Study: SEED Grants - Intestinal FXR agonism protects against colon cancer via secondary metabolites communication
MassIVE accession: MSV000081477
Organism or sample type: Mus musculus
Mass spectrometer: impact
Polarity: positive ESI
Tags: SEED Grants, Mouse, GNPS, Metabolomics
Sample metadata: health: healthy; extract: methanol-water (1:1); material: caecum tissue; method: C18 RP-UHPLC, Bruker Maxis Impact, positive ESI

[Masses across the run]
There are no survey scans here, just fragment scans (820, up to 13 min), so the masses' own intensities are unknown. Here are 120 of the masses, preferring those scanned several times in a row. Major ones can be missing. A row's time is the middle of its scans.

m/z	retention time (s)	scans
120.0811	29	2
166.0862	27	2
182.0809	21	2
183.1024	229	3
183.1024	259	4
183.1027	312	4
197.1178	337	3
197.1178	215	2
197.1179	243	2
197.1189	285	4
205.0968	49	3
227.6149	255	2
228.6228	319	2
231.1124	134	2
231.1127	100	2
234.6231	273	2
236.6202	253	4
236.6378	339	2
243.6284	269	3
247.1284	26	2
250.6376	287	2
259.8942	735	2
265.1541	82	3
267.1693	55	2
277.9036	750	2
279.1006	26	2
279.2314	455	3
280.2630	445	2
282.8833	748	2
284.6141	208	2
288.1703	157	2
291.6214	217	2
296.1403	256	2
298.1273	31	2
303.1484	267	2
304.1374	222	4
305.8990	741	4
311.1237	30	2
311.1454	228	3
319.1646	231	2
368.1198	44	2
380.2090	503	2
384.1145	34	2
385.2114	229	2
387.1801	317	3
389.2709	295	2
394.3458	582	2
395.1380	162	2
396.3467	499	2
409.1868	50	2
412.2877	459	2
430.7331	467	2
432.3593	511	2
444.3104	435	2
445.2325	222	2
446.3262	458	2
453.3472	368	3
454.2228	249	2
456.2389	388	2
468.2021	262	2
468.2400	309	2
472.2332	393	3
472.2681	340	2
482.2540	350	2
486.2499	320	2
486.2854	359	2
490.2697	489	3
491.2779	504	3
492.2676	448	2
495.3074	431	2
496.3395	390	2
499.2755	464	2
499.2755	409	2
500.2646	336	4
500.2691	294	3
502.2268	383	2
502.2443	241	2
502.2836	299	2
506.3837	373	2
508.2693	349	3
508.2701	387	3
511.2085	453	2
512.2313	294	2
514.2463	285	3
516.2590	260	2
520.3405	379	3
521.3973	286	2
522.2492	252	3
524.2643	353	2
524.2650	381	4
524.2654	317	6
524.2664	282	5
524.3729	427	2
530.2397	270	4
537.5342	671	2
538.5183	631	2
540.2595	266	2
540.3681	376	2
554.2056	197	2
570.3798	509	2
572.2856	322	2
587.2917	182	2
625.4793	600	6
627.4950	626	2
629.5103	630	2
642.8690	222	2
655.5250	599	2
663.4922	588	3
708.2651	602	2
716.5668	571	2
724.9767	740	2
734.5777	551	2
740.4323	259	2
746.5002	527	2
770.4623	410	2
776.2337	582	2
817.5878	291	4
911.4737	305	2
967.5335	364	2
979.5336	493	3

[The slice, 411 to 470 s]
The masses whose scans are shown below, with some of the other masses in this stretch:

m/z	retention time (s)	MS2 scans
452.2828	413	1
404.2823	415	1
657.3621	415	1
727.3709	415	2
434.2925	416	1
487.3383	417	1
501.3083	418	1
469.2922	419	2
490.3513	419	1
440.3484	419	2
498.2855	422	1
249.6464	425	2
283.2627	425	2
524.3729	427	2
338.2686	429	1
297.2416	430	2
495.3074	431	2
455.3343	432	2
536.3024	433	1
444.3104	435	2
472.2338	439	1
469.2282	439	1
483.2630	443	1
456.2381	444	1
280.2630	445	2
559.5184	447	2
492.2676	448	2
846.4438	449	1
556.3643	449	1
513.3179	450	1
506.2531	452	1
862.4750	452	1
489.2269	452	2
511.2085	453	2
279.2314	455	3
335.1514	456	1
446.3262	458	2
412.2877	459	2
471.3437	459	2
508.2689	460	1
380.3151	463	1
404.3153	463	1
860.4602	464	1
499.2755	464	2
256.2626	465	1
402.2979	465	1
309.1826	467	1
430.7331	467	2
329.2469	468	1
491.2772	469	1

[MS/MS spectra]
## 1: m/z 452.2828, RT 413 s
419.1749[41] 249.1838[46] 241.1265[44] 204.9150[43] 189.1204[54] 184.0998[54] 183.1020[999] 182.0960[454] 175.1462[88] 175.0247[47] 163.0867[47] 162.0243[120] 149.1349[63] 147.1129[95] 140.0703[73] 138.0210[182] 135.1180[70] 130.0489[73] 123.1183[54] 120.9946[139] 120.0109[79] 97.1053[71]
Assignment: Likely formula C25H41NO4S ([M+H]+, ion C25H42NO4S+). Estimated probability 0.91. Likely class: Carboxylic acids and derivatives. This scan alone may not settle the call.
Peak assignments:
- m/z 120.0109 C3H6NO2S+
- m/z 120.9946 C3H5O3S+
- m/z 130.0489 C5H8NO3+
- m/z 138.0210 C3H8NO3S+
- m/z 140.0703 C7H10NO2+
- m/z 182.0960 C13H12N+
- m/z 241.1265 C13H21O2S+
- m/z 249.1838 C16H25O2+

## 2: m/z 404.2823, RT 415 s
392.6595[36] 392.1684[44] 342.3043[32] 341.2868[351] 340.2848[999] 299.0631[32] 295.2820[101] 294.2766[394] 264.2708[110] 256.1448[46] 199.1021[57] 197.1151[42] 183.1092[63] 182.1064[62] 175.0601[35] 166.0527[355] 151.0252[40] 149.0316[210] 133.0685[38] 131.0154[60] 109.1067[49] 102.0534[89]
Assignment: Composition C21H42NO4S+; not identified further. This scan alone may not settle the call. Estimated probability 0.95.
Peak assignments:
- m/z 131.0154 C5H7O2S+
- m/z 166.0527 C5H12NO3S+
- m/z 340.2848 C20H38NO3+ loss of CH4OS

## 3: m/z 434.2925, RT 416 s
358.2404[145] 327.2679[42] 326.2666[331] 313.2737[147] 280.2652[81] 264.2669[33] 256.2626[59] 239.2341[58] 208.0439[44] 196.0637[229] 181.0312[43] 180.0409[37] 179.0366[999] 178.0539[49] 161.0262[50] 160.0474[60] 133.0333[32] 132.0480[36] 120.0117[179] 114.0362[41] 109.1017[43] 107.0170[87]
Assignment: Composition C22H44NO5S+; not identified further.

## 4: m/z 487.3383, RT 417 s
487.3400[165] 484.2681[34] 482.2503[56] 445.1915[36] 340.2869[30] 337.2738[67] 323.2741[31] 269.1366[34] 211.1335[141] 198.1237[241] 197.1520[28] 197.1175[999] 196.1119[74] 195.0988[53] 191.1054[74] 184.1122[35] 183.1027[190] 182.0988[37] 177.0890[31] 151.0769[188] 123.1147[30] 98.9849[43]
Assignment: Tentative composition C28H48NaO5+. Another ion of the same compound would help confirm this. Estimated probability 0.72.
Peak assignments:
- m/z 195.0988 C9H16NaO3+
- m/z 197.1175 C11H17O3+
- m/z 211.1335 C12H19O3+
- m/z 337.2738 C21H37O3+
- m/z 487.3400 C28H48NaO5+ precursor

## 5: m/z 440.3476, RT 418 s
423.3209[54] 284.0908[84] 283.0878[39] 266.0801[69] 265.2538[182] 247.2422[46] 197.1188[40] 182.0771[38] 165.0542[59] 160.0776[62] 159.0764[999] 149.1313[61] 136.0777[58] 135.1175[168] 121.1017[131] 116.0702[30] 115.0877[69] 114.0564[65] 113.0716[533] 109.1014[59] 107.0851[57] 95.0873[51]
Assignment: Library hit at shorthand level: FA 18:1 amide of citrulline | C24H45N3O4 | [M+H]+. Belongs to N-acyl amide.
Peak assignments:
- m/z 107.0851 C8H11+
- m/z 109.1014 C8H13+
- m/z 113.0716 C5H9N2O+
- m/z 116.0702 C5H10NO2+
- m/z 121.1017 C9H13+
- m/z 135.1175 C10H15+
- m/z 159.0764 C6H11N2O3+
- m/z 247.2422 C18H31+
- m/z 423.3209 C24H43N2O4+ loss of NH3

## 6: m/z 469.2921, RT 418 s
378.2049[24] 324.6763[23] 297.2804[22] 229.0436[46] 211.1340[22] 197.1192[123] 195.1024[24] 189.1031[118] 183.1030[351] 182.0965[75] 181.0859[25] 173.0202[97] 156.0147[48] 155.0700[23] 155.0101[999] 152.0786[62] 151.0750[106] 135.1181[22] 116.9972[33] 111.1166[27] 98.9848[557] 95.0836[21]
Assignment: Tentatively the lipid LPG O-16:1 (C22H45O8P, [M+H]+). Estimated probability 0.59.
Peak assignments:
- m/z 98.9848 H4O4P+
- m/z 151.0750 C9H11O2+
- m/z 155.0101 C3H8O5P+
- m/z 173.0202 C3H10O6P+

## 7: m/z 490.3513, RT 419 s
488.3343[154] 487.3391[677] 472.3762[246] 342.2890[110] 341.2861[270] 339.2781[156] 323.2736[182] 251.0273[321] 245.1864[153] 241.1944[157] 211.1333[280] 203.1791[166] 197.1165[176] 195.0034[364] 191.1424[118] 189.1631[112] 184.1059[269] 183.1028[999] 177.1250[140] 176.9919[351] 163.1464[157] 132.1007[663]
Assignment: Formula: undetermined. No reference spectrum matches.

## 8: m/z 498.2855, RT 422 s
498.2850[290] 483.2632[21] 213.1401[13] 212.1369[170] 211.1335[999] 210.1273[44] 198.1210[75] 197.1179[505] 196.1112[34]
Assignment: Tentative composition C24H45NNaO6S+. Another ion of the same compound would help confirm this. Estimated probability 0.56.
Peak assignments:
- m/z 197.1179 C11H17O3+
- m/z 210.1273 C15H16N+
- m/z 211.1335 C12H19O3+
- m/z 498.2850 C24H45NNaO6S+ precursor

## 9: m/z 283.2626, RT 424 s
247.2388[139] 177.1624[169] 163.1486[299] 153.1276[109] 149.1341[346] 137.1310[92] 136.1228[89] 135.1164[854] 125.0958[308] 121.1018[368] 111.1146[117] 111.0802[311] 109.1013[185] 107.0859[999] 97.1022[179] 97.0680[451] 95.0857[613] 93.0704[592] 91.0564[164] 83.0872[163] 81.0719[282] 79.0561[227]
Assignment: Likely formula C18H34O2 ([M+H]+, ion C18H35O2+). Estimated probability 0.85. Likely class: Fatty Acyls.
Peak assignments:
- m/z 93.0704 C7H9+
- m/z 95.0857 C7H11+
- m/z 107.0859 C8H11+
- m/z 109.1013 C8H13+
- m/z 111.0802 C7H11O+
- m/z 121.1018 C9H13+
- m/z 125.0958 C8H13O+
- m/z 135.1164 C10H15+
- m/z 153.1276 C10H17O+

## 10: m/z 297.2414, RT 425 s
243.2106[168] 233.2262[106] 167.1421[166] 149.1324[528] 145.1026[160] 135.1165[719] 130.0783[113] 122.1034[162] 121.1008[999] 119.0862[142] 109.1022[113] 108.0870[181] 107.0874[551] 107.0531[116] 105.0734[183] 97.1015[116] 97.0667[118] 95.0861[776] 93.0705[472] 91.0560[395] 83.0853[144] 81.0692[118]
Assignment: Tentatively the lipid FA 18:2;O (C18H32O3, [M+H]+). Estimated probability 0.52.
Peak assignments:
- m/z 81.0692 C6H9+
- m/z 83.0853 C6H11+
- m/z 93.0705 C7H9+
- m/z 95.0861 C7H11+
- m/z 97.1015 C7H13+
- m/z 119.0862 C9H11+
- m/z 121.1008 C9H13+
- m/z 130.0783 C10H10+•
- m/z 135.1165 C10H15+
- m/z 149.1324 C11H17+
- m/z 167.1421 C11H19O+
- m/z 233.2262 C17H29+ loss of CH2O2 + H2O
- m/z 243.2106 C18H27+ loss of 3 H2O

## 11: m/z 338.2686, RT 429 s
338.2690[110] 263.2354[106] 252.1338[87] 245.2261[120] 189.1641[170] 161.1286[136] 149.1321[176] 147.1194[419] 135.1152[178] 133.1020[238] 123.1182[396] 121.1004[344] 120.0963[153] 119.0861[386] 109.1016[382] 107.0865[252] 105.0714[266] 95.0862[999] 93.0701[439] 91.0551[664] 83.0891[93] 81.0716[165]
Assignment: Composition C20H36NO3+; not identified further. Estimated probability 1.00.
Peak assignments:
- m/z 91.0551 C7H7+
- m/z 93.0701 C7H9+
- m/z 95.0862 C7H11+
- m/z 107.0865 C8H11+
- m/z 109.1016 C8H13+
- m/z 119.0861 C9H11+
- m/z 121.1004 C9H13+
- m/z 133.1020 C10H13+
- m/z 149.1321 C11H17+
- m/z 189.1641 C14H21+
- m/z 245.2261 C18H29+ loss of C2H7NO3
- m/z 338.2690 C20H36NO3+ precursor

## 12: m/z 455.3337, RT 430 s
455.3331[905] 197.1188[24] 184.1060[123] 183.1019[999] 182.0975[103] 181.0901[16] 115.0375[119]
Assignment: Likely formula C24H48O6 ([M+Na]+, ion C24H48NaO6+). Estimated probability 0.91. Likely class: Fatty Acyls. This scan alone may not settle the call.
Peak assignments:
- m/z 115.0375 C3H8NaO3+
- m/z 455.3331 C24H48NaO6+ precursor

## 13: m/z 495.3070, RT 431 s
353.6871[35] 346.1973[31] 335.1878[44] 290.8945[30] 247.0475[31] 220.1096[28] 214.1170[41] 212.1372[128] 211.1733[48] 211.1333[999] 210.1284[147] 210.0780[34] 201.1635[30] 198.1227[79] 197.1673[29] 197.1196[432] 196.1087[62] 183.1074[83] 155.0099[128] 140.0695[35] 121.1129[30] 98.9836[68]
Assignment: Tentatively the lipid LPG O-18:2 (C24H47O8P, [M+H]+). This scan alone may not settle the call. Estimated probability 0.52.
Peak assignments:
- m/z 98.9836 H4O4P+
- m/z 155.0099 C3H8O5P+
- m/z 211.1333 C12H19O3+

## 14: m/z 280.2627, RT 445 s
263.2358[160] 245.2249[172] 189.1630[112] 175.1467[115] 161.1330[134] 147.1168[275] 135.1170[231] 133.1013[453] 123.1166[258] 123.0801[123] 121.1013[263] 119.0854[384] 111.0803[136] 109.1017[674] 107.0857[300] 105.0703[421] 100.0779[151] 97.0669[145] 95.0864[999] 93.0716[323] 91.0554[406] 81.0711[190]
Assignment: Composition C18H34NO+; not identified further. Estimated probability 0.99.
Peak assignments:
- m/z 95.0864 C7H11+
- m/z 105.0703 C8H9+
- m/z 107.0857 C8H11+
- m/z 109.1017 C8H13+
- m/z 111.0803 C7H11O+
- m/z 119.0854 C9H11+
- m/z 121.1013 C9H13+
- m/z 123.0801 C8H11O+
- m/z 123.1166 C9H15+
- m/z 133.1013 C10H13+
- m/z 135.1170 C10H15+
- m/z 147.1168 C11H15+
- m/z 263.2358 C18H31O+ loss of NH3

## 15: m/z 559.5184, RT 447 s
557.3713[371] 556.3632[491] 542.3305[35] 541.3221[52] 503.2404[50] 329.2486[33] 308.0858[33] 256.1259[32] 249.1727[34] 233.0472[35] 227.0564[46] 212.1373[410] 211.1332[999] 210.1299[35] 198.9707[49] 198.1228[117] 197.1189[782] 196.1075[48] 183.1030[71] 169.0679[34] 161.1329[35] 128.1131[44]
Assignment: Composition C36H67N2O2+; not identified further. This scan alone may not settle the call. Some main peaks are unassigned, so the spectrum may be mixed.

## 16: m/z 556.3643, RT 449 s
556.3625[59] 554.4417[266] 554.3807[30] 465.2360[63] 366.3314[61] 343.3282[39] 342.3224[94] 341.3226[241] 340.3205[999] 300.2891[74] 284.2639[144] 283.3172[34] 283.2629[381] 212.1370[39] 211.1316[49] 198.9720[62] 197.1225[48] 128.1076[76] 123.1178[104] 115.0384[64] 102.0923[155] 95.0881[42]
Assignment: Low-mass fragments fit 128.1076 C7H14NO+, 115.0384 C5H7O3+. Formula: undetermined. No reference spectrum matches.

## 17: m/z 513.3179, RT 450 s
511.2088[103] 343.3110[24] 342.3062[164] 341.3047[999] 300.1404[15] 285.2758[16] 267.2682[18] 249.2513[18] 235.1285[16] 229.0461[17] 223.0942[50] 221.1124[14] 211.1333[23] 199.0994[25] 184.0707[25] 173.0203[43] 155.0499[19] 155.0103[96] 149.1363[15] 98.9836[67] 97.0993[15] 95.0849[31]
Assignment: Likely the lipid LPG 18:0 (C24H49O9P, [M+H]+). Estimated probability 0.76.
Peak assignments:
- m/z 98.9836 H4O4P+
- m/z 155.0103 C3H8O5P+
- m/z 173.0203 C3H10O6P+
- m/z 341.3047 C21H41O3+

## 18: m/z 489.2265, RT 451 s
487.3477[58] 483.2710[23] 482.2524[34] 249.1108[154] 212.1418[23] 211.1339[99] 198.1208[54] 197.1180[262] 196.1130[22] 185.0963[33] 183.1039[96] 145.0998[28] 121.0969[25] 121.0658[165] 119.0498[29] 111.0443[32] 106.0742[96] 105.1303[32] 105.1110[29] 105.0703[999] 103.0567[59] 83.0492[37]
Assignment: Tentative composition C30H33O6+. Another ion of the same compound would help confirm this. Estimated probability 0.82.
Peak assignments:
- m/z 105.0703 C8H9+
- m/z 197.1180 C11H17O3+

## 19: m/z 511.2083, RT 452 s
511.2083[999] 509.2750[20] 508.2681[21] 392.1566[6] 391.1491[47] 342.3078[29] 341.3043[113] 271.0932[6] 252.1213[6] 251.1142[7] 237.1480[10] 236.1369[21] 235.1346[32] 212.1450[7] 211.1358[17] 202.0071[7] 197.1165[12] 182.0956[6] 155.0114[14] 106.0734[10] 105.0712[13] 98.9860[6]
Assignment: Tentative composition C30H32NaO6+. Another ion of the same compound would help confirm this.

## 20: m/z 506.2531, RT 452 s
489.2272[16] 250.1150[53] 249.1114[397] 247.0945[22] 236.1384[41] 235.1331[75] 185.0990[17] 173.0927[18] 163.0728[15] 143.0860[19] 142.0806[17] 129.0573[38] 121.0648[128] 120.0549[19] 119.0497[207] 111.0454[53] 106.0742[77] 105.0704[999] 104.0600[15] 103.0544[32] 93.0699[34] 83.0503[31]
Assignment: [M+NH4]+ of C30H32O6; a weak lead is Cc1ccc(C2OCC(C3OC(c4ccc(C)cc4)OC4COC(c5ccc(C)cc5)OC43)O2)cc1 or something close to it. Estimated probability 0.51.
Peak assignments:
- m/z 105.0704 C8H9+
- m/z 119.0497 C8H7O+
- m/z 121.0648 C8H9O+
- m/z 235.1331 C14H19O3+
- m/z 249.1114 C14H17O4+
Chance of each structure for C30H32O6 [M+NH4]+:
- Cc1ccc(C2OCC(C3OC(c4ccc(C)cc4)OC4COC(c5ccc(C)cc5)OC43)O2)cc1 0.19
- not listed 0.81

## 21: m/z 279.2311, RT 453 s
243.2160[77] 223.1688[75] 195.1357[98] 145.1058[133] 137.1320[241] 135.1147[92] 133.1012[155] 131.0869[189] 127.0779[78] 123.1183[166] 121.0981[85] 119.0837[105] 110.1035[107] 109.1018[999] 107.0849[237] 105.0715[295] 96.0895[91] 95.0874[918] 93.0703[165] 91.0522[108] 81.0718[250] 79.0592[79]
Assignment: Composition C18H31O2+; not identified further. This scan alone may not settle the call.

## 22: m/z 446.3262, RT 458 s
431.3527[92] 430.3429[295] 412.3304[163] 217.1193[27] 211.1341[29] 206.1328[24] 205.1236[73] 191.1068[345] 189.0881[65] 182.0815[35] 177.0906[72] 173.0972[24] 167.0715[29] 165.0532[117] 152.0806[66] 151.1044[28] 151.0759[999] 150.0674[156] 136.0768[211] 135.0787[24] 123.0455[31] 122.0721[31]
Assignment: Composition C27H44NO4+; not identified further. Estimated probability 0.98. Likely class: Carboxylic acids and derivatives. This scan alone may not settle the call.
Peak assignments:
- m/z 150.0674 C9H10O2+•
- m/z 151.0759 C9H11O2+
- m/z 177.0906 C11H13O2+
- m/z 191.1068 C12H15O2+

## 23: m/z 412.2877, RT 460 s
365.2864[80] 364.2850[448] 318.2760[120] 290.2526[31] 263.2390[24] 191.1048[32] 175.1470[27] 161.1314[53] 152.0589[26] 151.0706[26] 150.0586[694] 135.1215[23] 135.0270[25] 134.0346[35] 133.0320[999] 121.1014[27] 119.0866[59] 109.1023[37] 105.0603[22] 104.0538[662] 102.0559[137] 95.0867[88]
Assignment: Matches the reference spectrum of FA 18:2 amide of methionine: C23H41NO3S, ion [M+H]+. The chain is known only by its carbons and double bonds. Compound class: N-acyl amide.
Peak assignments:
- m/z 102.0559 C4H8NO2+
- m/z 104.0538 C4H10NS+
- m/z 121.1014 C9H13+
- m/z 133.0320 C5H9O2S+
- m/z 135.0270 C8H7S+
- m/z 150.0586 C5H12NO2S+
- m/z 364.2850 C22H38NO3+ loss of CH4S

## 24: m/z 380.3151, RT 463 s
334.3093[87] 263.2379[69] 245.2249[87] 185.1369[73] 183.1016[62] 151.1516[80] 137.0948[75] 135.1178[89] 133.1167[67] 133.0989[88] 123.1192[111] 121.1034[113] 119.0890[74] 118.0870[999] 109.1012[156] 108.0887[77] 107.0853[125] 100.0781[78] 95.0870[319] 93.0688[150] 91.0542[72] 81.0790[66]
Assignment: Tentatively the lipid FA 18:2 amide of valine (C23H41NO3, [M+H]+). This scan alone may not settle the call. Estimated probability 0.59.
Peak assignments:
- m/z 91.0542 C7H7+
- m/z 107.0853 C8H11+
- m/z 109.1012 C8H13+
- m/z 118.0870 C5H12NO2+
- m/z 263.2379 C18H31O+
- m/z 334.3093 C22H40NO+ loss of CH2O2

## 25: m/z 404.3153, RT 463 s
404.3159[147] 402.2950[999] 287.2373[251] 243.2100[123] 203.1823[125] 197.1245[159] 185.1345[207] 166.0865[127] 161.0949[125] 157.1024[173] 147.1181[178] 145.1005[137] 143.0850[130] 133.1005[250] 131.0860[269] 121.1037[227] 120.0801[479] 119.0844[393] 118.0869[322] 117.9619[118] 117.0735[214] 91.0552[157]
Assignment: Composition C25H42NO3+; not identified further.

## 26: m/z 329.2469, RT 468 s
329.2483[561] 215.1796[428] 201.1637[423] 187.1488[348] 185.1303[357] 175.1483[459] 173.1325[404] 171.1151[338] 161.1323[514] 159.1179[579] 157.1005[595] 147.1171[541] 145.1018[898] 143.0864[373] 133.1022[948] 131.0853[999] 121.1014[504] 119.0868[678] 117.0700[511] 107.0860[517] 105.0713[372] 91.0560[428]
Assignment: Composition C22H33O2+; not identified further. Estimated probability 1.00. Likely class: Fatty Acyls.
Peak assignments:
- m/z 107.0860 C8H11+
- m/z 117.0700 C9H9+
- m/z 121.1014 C9H13+
- m/z 131.0853 C10H11+
- m/z 133.1022 C10H13+
- m/z 143.0864 C11H11+
- m/z 145.1018 C11H13+
- m/z 147.1171 C11H15+
- m/z 157.1005 C12H13+
- m/z 161.1323 C12H17+
- m/z 173.1325 C13H17+
- m/z 175.1483 C13H19+
- m/z 187.1488 C14H19+
- m/z 201.1637 C15H21+
- m/z 215.1796 C16H23+
- m/z 329.2483 C22H33O2+ precursor

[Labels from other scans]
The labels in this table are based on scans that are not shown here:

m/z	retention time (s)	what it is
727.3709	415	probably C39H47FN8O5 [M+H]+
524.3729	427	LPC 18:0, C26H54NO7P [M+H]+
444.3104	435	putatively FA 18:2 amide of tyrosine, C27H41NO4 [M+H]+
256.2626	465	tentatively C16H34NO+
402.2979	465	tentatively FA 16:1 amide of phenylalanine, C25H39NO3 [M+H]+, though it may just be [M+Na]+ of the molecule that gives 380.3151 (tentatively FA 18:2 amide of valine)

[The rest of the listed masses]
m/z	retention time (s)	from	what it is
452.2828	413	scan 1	probably C25H41NO4S [M+H]+
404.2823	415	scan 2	probably C21H42NO4S+
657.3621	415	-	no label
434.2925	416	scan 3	probably C22H44NO5S+
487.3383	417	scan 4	tentatively C28H48NaO5+
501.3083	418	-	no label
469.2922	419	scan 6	tentatively LPG O-16:1, C22H45O8P [M+H]+
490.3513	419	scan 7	no label
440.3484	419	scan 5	putatively FA 18:1 amide of citrulline, C24H45N3O4 [M+H]+
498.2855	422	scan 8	tentatively C24H45NNaO6S+
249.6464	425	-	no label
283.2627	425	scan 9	probably C18H34O2 [M+H]+
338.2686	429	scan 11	C20H36NO3+
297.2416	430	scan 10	tentatively FA 18:2;O, C18H32O3 [M+H]+
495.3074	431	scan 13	tentatively LPG O-18:2, C24H47O8P [M+H]+
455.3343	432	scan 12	probably C24H48O6 [M+Na]+
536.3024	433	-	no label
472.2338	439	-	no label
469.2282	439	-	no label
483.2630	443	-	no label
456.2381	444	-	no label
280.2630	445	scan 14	C18H34NO+
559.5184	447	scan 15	probably C36H67N2O2+ (the spectrum may be mixed)
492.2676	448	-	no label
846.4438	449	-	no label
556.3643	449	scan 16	no label
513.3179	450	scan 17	likely LPG 18:0, C24H49O9P [M+H]+
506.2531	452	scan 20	tentatively Cc1ccc(C2OCC(C3OC(c4ccc(C)cc4)OC4COC(c5ccc(C)cc5)OC43)O2)cc1 or an isomer, C30H32O6 [M+NH4]+, usually a lab contaminant
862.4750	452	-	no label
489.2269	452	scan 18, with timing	probably [M+H]+ of the molecule that gives 506.2531 (C30H32O6), usually a lab contaminant
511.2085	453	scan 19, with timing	probably [M+Na]+ of the molecule that gives 506.2531 (C30H32O6), usually a lab contaminant
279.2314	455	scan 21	probably C18H31O2+
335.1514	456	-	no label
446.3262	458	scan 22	probably C27H44NO4+
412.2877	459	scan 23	putatively FA 18:2 amide of methionine, C23H41NO3S [M+H]+
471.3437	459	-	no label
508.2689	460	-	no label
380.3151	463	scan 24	tentatively FA 18:2 amide of valine, C23H41NO3 [M+H]+
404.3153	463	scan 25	probably C25H42NO3+
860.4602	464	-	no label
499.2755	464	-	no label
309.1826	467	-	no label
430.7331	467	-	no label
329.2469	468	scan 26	C22H33O2+
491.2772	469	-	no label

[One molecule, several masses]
- At 452 s, 3 masses probably come from one molecule, tentatively Cc1ccc(C2OCC(C3OC(c4ccc(C)cc4)OC4COC(c5ccc(C)cc5)OC43)O2)cc1 or an isomer (C30H32O6), usually a lab contaminant: 506.2531 [M+NH4]+, 489.2269 [M+H]+ and 511.2085 [M+Na]+.